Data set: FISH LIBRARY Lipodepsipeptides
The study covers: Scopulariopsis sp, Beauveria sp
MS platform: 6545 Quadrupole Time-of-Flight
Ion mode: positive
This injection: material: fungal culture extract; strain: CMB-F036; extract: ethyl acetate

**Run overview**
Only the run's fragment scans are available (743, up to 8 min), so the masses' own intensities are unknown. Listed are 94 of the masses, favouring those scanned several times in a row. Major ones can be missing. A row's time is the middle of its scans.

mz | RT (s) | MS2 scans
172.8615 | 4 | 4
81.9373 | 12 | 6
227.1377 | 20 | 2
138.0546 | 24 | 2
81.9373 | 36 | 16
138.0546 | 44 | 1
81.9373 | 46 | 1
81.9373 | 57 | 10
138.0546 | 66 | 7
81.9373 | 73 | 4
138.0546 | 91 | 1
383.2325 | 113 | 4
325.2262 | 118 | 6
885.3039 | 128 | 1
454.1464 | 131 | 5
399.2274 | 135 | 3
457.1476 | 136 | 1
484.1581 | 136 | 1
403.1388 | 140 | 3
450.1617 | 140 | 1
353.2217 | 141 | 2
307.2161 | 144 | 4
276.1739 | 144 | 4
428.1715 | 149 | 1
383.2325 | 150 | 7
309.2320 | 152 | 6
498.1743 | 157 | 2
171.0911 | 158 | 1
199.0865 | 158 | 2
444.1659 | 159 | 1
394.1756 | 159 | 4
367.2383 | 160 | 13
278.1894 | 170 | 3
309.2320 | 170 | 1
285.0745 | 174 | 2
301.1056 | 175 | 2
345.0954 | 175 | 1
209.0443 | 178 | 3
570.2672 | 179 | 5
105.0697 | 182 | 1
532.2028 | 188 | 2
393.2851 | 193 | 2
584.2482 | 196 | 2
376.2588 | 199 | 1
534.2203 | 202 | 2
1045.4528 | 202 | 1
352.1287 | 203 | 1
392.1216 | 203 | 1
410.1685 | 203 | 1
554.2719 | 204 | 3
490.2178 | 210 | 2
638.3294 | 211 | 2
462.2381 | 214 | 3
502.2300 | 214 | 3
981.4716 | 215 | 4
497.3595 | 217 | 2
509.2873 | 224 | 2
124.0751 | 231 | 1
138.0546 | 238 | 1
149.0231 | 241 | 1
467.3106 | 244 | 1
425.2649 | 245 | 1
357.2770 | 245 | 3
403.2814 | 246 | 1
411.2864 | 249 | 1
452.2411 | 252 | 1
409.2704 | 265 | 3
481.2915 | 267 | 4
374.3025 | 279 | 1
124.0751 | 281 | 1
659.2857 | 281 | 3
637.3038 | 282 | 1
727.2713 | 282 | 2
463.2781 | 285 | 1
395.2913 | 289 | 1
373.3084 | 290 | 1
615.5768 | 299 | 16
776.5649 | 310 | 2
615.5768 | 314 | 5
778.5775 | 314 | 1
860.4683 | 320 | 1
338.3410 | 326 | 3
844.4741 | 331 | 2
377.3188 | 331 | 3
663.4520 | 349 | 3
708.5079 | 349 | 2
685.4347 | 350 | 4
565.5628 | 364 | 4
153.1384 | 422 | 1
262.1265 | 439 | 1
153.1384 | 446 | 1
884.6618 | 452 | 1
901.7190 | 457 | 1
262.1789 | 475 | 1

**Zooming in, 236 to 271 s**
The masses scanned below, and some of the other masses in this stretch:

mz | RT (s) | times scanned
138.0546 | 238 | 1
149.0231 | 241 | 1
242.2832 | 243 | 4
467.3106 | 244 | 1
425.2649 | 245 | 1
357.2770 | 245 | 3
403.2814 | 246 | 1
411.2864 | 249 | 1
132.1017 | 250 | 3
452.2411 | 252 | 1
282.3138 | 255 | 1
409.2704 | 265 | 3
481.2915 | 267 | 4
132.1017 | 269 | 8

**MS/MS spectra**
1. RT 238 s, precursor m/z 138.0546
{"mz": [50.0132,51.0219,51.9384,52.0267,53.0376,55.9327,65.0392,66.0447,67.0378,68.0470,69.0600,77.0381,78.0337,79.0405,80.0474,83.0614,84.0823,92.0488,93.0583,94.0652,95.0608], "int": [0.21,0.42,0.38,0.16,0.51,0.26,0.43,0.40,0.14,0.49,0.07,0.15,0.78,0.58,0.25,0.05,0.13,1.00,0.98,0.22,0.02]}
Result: Formula C7H7NO2, ion [M+H]+. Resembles Trigonelline (C[n+]1cccc(C(=O)[O-])c1) but not peak for peak; possibly an isomer. (Organoheterocyclic compounds > Pyridines and derivatives).
Annotated peaks: 94.0652: C6H8N+ | 92.0488: C6H6N+ | 80.0474: C5H6N+ | 78.0337: C5H4N+ | 77.0381: C6H5+ | 65.0392: C5H5+ | 53.0376: C4H5+ | 51.0219: C4H3+

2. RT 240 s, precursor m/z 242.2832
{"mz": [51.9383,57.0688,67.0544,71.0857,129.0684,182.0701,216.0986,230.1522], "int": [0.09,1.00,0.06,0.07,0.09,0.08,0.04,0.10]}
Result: The ion is C16H36N+. Class: Organonitrogen compounds.
Annotated peaks: 71.0857: C5H11+ | 57.0688: C4H9+

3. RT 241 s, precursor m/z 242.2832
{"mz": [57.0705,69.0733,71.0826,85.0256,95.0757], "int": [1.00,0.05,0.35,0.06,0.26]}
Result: The ion is C16H36N+. Class: Organonitrogen compounds.
Annotated peaks: 57.0705: C4H9+

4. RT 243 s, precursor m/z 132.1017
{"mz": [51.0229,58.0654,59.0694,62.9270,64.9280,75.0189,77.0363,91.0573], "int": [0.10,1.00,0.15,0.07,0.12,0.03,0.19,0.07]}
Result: The ion is C6H14NO2+. This scan alone may not settle the call.
Structure candidates, most likely first: Beta-alanine betaine, C[N+](C)(C)CCC(=O)[O-] as [M]+ (23%) | Alanine betaine, CC(C(=O)[O-])[N+](C)(C)C as [M+H]+ (6%) | (3-hydroxy-2-oxopropyl)-trimethylazanium, C[N+](C)(C)CC(=O)CO as [M]+ (5%) | (2-methoxy-2-oxoethyl)-trimethylazanium, COC(=O)C[N+](C)(C)C as [M]+ (4%) | other (62%)
Annotated peaks: 58.0654: C3H8N+ | 51.0229: C4H3+

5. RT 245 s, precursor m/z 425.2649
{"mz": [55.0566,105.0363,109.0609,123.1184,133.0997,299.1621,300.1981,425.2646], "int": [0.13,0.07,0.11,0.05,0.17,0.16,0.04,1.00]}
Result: Ion formula probably C25H38NaO4+. This ion alone may not settle the call.
Annotated peaks: 425.2646: C25H38NaO4+ (precursor) | 109.0609: C5H10NaO+

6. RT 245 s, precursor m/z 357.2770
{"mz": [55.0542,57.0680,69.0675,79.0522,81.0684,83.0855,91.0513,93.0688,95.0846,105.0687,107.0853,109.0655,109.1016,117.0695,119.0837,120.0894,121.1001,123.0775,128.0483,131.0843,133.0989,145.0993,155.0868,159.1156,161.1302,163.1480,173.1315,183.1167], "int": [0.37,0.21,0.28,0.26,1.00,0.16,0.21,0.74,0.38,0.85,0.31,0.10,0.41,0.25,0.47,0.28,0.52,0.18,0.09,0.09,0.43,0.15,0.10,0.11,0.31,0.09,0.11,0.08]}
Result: Ion formula probably C24H37O2+.
Annotated peaks: 183.1167: C14H15+ | 173.1315: C13H17+ | 163.1480: C12H19+ | 161.1302: C12H17+ | 159.1156: C12H15+ | 155.0868: C12H11+ | 145.0993: C11H13+ | 133.0989: C10H13+ | 131.0843: C10H11+ | 121.1001: C9H13+ | 119.0837: C9H11+ | 117.0695: C9H9+ | 109.1016: C8H13+ | 109.0655: C7H9O+ | 107.0853: C8H11+ | 105.0687: C8H9+ | 95.0846: C7H11+ | 93.0688: C7H9+ | 83.0855: C6H11+ | 81.0684: C6H9+ | 79.0522: C6H7+ | 57.0680: C4H9+ | 55.0542: C4H7+

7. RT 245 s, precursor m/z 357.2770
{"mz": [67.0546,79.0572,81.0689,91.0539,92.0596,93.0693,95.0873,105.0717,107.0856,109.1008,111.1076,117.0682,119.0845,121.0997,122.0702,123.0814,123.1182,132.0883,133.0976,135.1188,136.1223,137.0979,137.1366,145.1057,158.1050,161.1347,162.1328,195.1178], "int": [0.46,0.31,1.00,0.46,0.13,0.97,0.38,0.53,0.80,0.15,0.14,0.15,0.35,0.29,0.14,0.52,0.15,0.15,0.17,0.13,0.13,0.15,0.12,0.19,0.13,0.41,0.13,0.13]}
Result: The ion is C24H37O2+.
Annotated peaks: 195.1178: C15H15+ | 123.1182: C9H15+ | 123.0814: C8H11O+ | 121.0997: C9H13+ | 119.0845: C9H11+ | 117.0682: C9H9+ | 109.1008: C8H13+ | 107.0856: C8H11+ | 93.0693: C7H9+ | 91.0539: C7H7+ | 81.0689: C6H9+ | 67.0546: C5H7+

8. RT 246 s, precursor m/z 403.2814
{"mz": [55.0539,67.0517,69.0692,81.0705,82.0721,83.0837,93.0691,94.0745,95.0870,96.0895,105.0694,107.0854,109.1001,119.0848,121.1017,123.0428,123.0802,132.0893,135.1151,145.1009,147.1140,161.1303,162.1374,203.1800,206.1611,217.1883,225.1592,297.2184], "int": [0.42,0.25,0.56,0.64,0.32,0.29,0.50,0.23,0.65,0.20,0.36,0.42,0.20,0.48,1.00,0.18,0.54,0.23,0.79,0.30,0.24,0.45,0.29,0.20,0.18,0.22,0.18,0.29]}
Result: Ion formula probably C25H39O4+.
Annotated peaks: 297.2184: C21H29O+ | 203.1800: C15H23+ | 161.1303: C12H17+ | 145.1009: C11H13+ | 135.1151: C10H15+ | 123.0802: C8H11O+ | 123.0428: C7H7O2+ | 121.1017: C9H13+ | 119.0848: C9H11+ | 109.1001: C8H13+ | 107.0854: C8H11+ | 105.0694: C8H9+ | 95.0870: C7H11+ | 93.0691: C7H9+ | 83.0837: C6H11+ | 81.0705: C6H9+ | 69.0692: C5H9+ | 55.0539: C4H7+

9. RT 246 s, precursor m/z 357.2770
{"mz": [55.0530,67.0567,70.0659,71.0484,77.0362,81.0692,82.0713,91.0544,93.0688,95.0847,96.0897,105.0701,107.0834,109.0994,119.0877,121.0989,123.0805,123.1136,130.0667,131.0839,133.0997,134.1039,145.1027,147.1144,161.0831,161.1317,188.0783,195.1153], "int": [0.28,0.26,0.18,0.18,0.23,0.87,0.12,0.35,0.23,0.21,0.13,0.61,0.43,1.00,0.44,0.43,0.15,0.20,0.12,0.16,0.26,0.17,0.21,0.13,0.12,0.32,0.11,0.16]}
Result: Fragments with one fitting formula: 70.0659 C4H8N+, 55.0530 C4H7+. No confident formula. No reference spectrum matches.

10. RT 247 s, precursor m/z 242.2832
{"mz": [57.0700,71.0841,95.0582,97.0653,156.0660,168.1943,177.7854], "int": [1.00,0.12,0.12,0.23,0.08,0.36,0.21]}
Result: The ion is C16H36N+. Class: Organonitrogen compounds.
Annotated peaks: 71.0841: C5H11+ | 57.0700: C4H9+

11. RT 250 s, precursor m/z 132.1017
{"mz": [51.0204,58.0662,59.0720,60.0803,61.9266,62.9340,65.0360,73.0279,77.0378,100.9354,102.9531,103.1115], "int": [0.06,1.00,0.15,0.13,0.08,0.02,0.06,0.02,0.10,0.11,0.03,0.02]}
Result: [M+H]+ of C6H13NO2; a weak lead is Beta-alanine betaine, C[N+](C)(C)CCC(=O)[O-] or something close to it. Class: Organonitrogen compounds.
Annotated peaks: 60.0803: C3H10N+ | 58.0662: C3H8N+

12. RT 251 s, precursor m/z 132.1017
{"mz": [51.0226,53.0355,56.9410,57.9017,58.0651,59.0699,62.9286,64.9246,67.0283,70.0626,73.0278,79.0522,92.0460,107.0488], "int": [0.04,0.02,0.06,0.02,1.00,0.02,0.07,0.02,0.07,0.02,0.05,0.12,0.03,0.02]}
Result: The ion is C6H14NO2+.
Structure candidates, most likely first: Beta-alanine betaine, C[N+](C)(C)CCC(=O)[O-] as [M]+ (26%) | Alanine betaine, CC(C(=O)[O-])[N+](C)(C)C as [M+H]+ (6%) | (3-hydroxy-2-oxopropyl)-trimethylazanium, C[N+](C)(C)CC(=O)CO as [M]+ (6%) | (2-methoxy-2-oxoethyl)-trimethylazanium, COC(=O)C[N+](C)(C)C as [M]+ (4%) | other (58%)
Annotated peaks: 79.0522: C6H7+ | 73.0278: C3H5O2+ | 58.0651: C3H8N+

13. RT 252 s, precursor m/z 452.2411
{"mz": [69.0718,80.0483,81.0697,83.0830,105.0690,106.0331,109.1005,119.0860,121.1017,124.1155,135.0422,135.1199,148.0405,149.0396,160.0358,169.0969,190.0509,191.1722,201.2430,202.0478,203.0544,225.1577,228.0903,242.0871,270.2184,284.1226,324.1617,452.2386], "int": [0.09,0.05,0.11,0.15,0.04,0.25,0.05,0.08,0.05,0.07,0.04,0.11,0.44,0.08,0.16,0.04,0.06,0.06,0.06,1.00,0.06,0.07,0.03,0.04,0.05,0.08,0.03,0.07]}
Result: Likely formula C27H33NO5 ([M+H]+, ion C27H34NO5+). Class: Steroids and steroid derivatives.
Structure candidates for C27H33NO5 [M+H]+, most likely first: GERI-BP001, CC(=O)OC1CCC2(C)C3Cc4c(cc(-c5cccnc5)oc4=O)OC3(C)CCC2C1(C)C (48%) | COC(=O)C1CCC2(C)C3Cc4c(cc(-c5cccnc5)oc4=O)OC3(C)CCC2C1(C)C (6%) | other (46%)
Annotated peaks: 452.2386: C27H34NO5+ (precursor) | 202.0478: C11H8NO3+ | 190.0509: C10H8NO3+ | 148.0405: C8H6NO2+ | 135.0422: C8H7O2+ | 121.1017: C9H13+ | 119.0860: C9H11+ | 109.1005: C8H13+ | 105.0690: C8H9+ | 81.0697: C6H9+ | 80.0483: C5H6N+

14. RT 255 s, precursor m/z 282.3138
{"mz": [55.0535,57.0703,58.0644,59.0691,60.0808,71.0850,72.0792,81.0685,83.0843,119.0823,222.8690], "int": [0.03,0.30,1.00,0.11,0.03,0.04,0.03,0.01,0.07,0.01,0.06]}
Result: The ion is C19H40N+. Class: Organonitrogen compounds.
Annotated peaks: 83.0843: C6H11+ | 58.0644: C3H8N+ | 57.0703: C4H9+

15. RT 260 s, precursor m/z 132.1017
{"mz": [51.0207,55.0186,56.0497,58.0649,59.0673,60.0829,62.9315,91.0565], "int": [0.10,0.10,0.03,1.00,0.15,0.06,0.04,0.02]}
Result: The ion is C6H14NO2+. This scan alone may not settle the call.
Structure candidates, most likely first: Alanine betaine, CC(C(=O)[O-])[N+](C)(C)C as [M+H]+ (30%) | (2-methoxy-2-oxoethyl)-trimethylazanium, COC(=O)C[N+](C)(C)C as [M]+ (6%) | Beta-alanine betaine, C[N+](C)(C)CCC(=O)[O-] as [M+H]+ (4%) | (3-hydroxy-2-oxopropyl)-trimethylazanium, C[N+](C)(C)CC(=O)CO as [M]+ (3%) | other (57%)
Annotated peaks: 58.0649: C3H8N+ | 55.0186: C3H3O+

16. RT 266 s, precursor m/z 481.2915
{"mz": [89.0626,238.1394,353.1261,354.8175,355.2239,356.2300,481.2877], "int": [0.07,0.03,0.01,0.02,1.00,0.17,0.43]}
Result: Likely formula C28H42O5 ([M+Na]+, ion C28H42NaO5+). Class: Prenol lipids.

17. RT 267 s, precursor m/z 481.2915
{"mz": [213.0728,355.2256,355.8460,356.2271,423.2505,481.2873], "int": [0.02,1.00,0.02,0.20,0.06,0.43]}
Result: Likely formula C28H42O5 ([M+Na]+, ion C28H42NaO5+). Class: Prenol lipids. This scan alone may not settle the call.
Structure candidates for C28H42O5 [M+Na]+, most likely first: Chaxine B, CC(C)C(C)C=CC(C)C1CCC2C(=CC(=O)OC3(C)CCC(O)CC3=O)C(=O)CCC21C (29%) | CC(C)C(C)C=CC(C)C1CCC2C(=CC(=O)OC3CCC(C)(O)C(=O)C3)C(=O)CCC21C (4%) | other (67%)

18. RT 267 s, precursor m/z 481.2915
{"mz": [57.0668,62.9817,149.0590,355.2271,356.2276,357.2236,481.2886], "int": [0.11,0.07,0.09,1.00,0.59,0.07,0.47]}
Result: Likely formula C28H42O5 ([M+Na]+, ion C28H42NaO5+). Class: Prenol lipids. This scan alone may not settle the call.
Structure candidates for C28H42O5 [M+Na]+, most likely first: Chaxine B, CC(C)C(C)C=CC(C)C1CCC2C(=CC(=O)OC3(C)CCC(O)CC3=O)C(=O)CCC21C (29%) | CC(C)C(C)C=CC(C)C1CCC2C(=CC(=O)OC3CCC(C)(O)C(=O)C3)C(=O)CCC21C (4%) | other (67%)
Annotated peaks: 481.2886: C28H42NaO5+ (precursor) | 357.2236: C26H29O+ | 149.0590: C9H9O2+

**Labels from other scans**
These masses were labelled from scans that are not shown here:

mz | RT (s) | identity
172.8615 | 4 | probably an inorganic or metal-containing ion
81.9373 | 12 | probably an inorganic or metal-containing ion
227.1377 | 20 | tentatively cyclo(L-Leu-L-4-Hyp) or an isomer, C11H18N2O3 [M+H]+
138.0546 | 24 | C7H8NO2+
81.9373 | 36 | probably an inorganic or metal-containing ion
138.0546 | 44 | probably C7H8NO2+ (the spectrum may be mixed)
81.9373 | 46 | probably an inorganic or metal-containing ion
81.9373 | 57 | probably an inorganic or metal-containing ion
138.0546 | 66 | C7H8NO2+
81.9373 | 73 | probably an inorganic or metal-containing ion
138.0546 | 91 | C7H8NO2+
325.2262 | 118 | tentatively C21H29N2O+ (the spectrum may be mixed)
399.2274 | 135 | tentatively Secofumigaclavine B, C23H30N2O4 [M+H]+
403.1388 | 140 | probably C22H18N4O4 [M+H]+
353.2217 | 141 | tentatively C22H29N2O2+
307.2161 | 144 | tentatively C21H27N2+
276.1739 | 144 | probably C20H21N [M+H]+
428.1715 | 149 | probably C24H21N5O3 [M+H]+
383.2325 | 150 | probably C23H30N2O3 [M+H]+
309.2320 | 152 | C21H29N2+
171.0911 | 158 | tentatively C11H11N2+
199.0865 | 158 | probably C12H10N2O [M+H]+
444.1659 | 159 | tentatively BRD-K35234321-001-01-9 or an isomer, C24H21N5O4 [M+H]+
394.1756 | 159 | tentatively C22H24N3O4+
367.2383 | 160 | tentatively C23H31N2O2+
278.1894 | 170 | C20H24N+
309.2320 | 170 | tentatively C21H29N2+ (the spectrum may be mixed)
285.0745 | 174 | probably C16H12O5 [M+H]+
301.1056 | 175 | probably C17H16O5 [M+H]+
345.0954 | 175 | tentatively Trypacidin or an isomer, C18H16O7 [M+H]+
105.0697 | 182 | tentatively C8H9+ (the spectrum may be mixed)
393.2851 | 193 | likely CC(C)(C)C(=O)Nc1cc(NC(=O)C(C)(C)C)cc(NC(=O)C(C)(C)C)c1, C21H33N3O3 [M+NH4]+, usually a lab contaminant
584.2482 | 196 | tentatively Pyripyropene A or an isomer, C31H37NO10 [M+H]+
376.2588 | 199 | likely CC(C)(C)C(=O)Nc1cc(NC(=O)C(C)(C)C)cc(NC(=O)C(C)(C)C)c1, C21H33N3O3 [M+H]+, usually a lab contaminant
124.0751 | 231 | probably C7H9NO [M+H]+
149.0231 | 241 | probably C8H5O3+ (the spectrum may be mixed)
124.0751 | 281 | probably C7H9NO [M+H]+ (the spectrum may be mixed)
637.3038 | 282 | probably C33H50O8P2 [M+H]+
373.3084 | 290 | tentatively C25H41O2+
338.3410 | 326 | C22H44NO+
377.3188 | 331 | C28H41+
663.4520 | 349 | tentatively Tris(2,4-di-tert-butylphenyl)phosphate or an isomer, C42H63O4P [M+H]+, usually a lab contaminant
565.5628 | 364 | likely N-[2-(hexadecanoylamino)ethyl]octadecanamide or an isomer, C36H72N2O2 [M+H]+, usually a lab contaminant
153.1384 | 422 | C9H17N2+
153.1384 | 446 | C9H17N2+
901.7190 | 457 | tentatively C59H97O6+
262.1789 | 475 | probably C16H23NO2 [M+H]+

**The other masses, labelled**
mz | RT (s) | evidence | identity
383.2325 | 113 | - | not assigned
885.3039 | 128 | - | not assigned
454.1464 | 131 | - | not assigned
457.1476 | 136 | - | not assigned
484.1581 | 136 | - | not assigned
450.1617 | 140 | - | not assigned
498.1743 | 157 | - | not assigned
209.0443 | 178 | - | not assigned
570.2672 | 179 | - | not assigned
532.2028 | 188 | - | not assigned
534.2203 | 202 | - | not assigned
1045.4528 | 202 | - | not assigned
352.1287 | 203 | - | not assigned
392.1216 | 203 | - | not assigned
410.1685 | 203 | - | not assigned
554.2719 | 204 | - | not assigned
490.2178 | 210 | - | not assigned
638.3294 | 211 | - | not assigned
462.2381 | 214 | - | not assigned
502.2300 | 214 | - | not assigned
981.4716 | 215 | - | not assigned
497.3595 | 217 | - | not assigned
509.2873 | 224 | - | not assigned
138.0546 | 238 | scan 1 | tentatively Trigonelline or an isomer, C7H7NO2 [M+H]+
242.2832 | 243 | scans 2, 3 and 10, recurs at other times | C16H36N+ (perhaps background, or a peak's tail)
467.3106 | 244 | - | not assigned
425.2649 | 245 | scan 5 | tentatively C25H38NaO4+
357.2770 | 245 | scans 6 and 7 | tentatively C24H37O2+
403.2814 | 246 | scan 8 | tentatively C25H39O4+
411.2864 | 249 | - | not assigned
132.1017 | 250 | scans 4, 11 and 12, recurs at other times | tentatively Beta-alanine betaine or an isomer, C6H13NO2 [M+H]+ (perhaps background, or a peak's tail)
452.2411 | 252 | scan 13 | probably C27H33NO5 [M+H]+
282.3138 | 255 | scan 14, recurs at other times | C19H40N+ (perhaps background, or a peak's tail)
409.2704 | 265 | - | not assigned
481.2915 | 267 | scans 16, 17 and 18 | probably C28H42O5 [M+Na]+
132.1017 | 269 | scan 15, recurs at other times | probably C6H14NO2+ (perhaps background, or a peak's tail)
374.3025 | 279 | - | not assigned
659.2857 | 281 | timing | probably [M+Na]+ of the molecule that gives 637.3038 (C33H50O8P2)
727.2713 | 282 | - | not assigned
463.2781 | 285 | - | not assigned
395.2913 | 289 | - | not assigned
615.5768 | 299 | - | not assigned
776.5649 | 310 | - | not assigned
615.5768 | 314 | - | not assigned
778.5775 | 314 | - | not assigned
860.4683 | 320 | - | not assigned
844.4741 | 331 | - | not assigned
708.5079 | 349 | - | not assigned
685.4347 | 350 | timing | probably [M+Na]+ of the molecule that gives 663.4520 (tentatively Tris(2,4-di-tert-butylphenyl)phosphate or an isomer), usually a lab contaminant
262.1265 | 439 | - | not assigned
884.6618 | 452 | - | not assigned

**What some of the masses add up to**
- At 282 s, 2 masses probably come from one molecule, C33H50O8P2: 637.3038 [M+H]+ and 659.2857 [M+Na]+.
- At 349 s, 2 masses probably come from one molecule, tentatively Tris(2,4-di-tert-butylphenyl)phosphate or an isomer (C42H63O4P), usually a lab contaminant: 663.4520 [M+H]+ and 685.4347 [M+Na]+.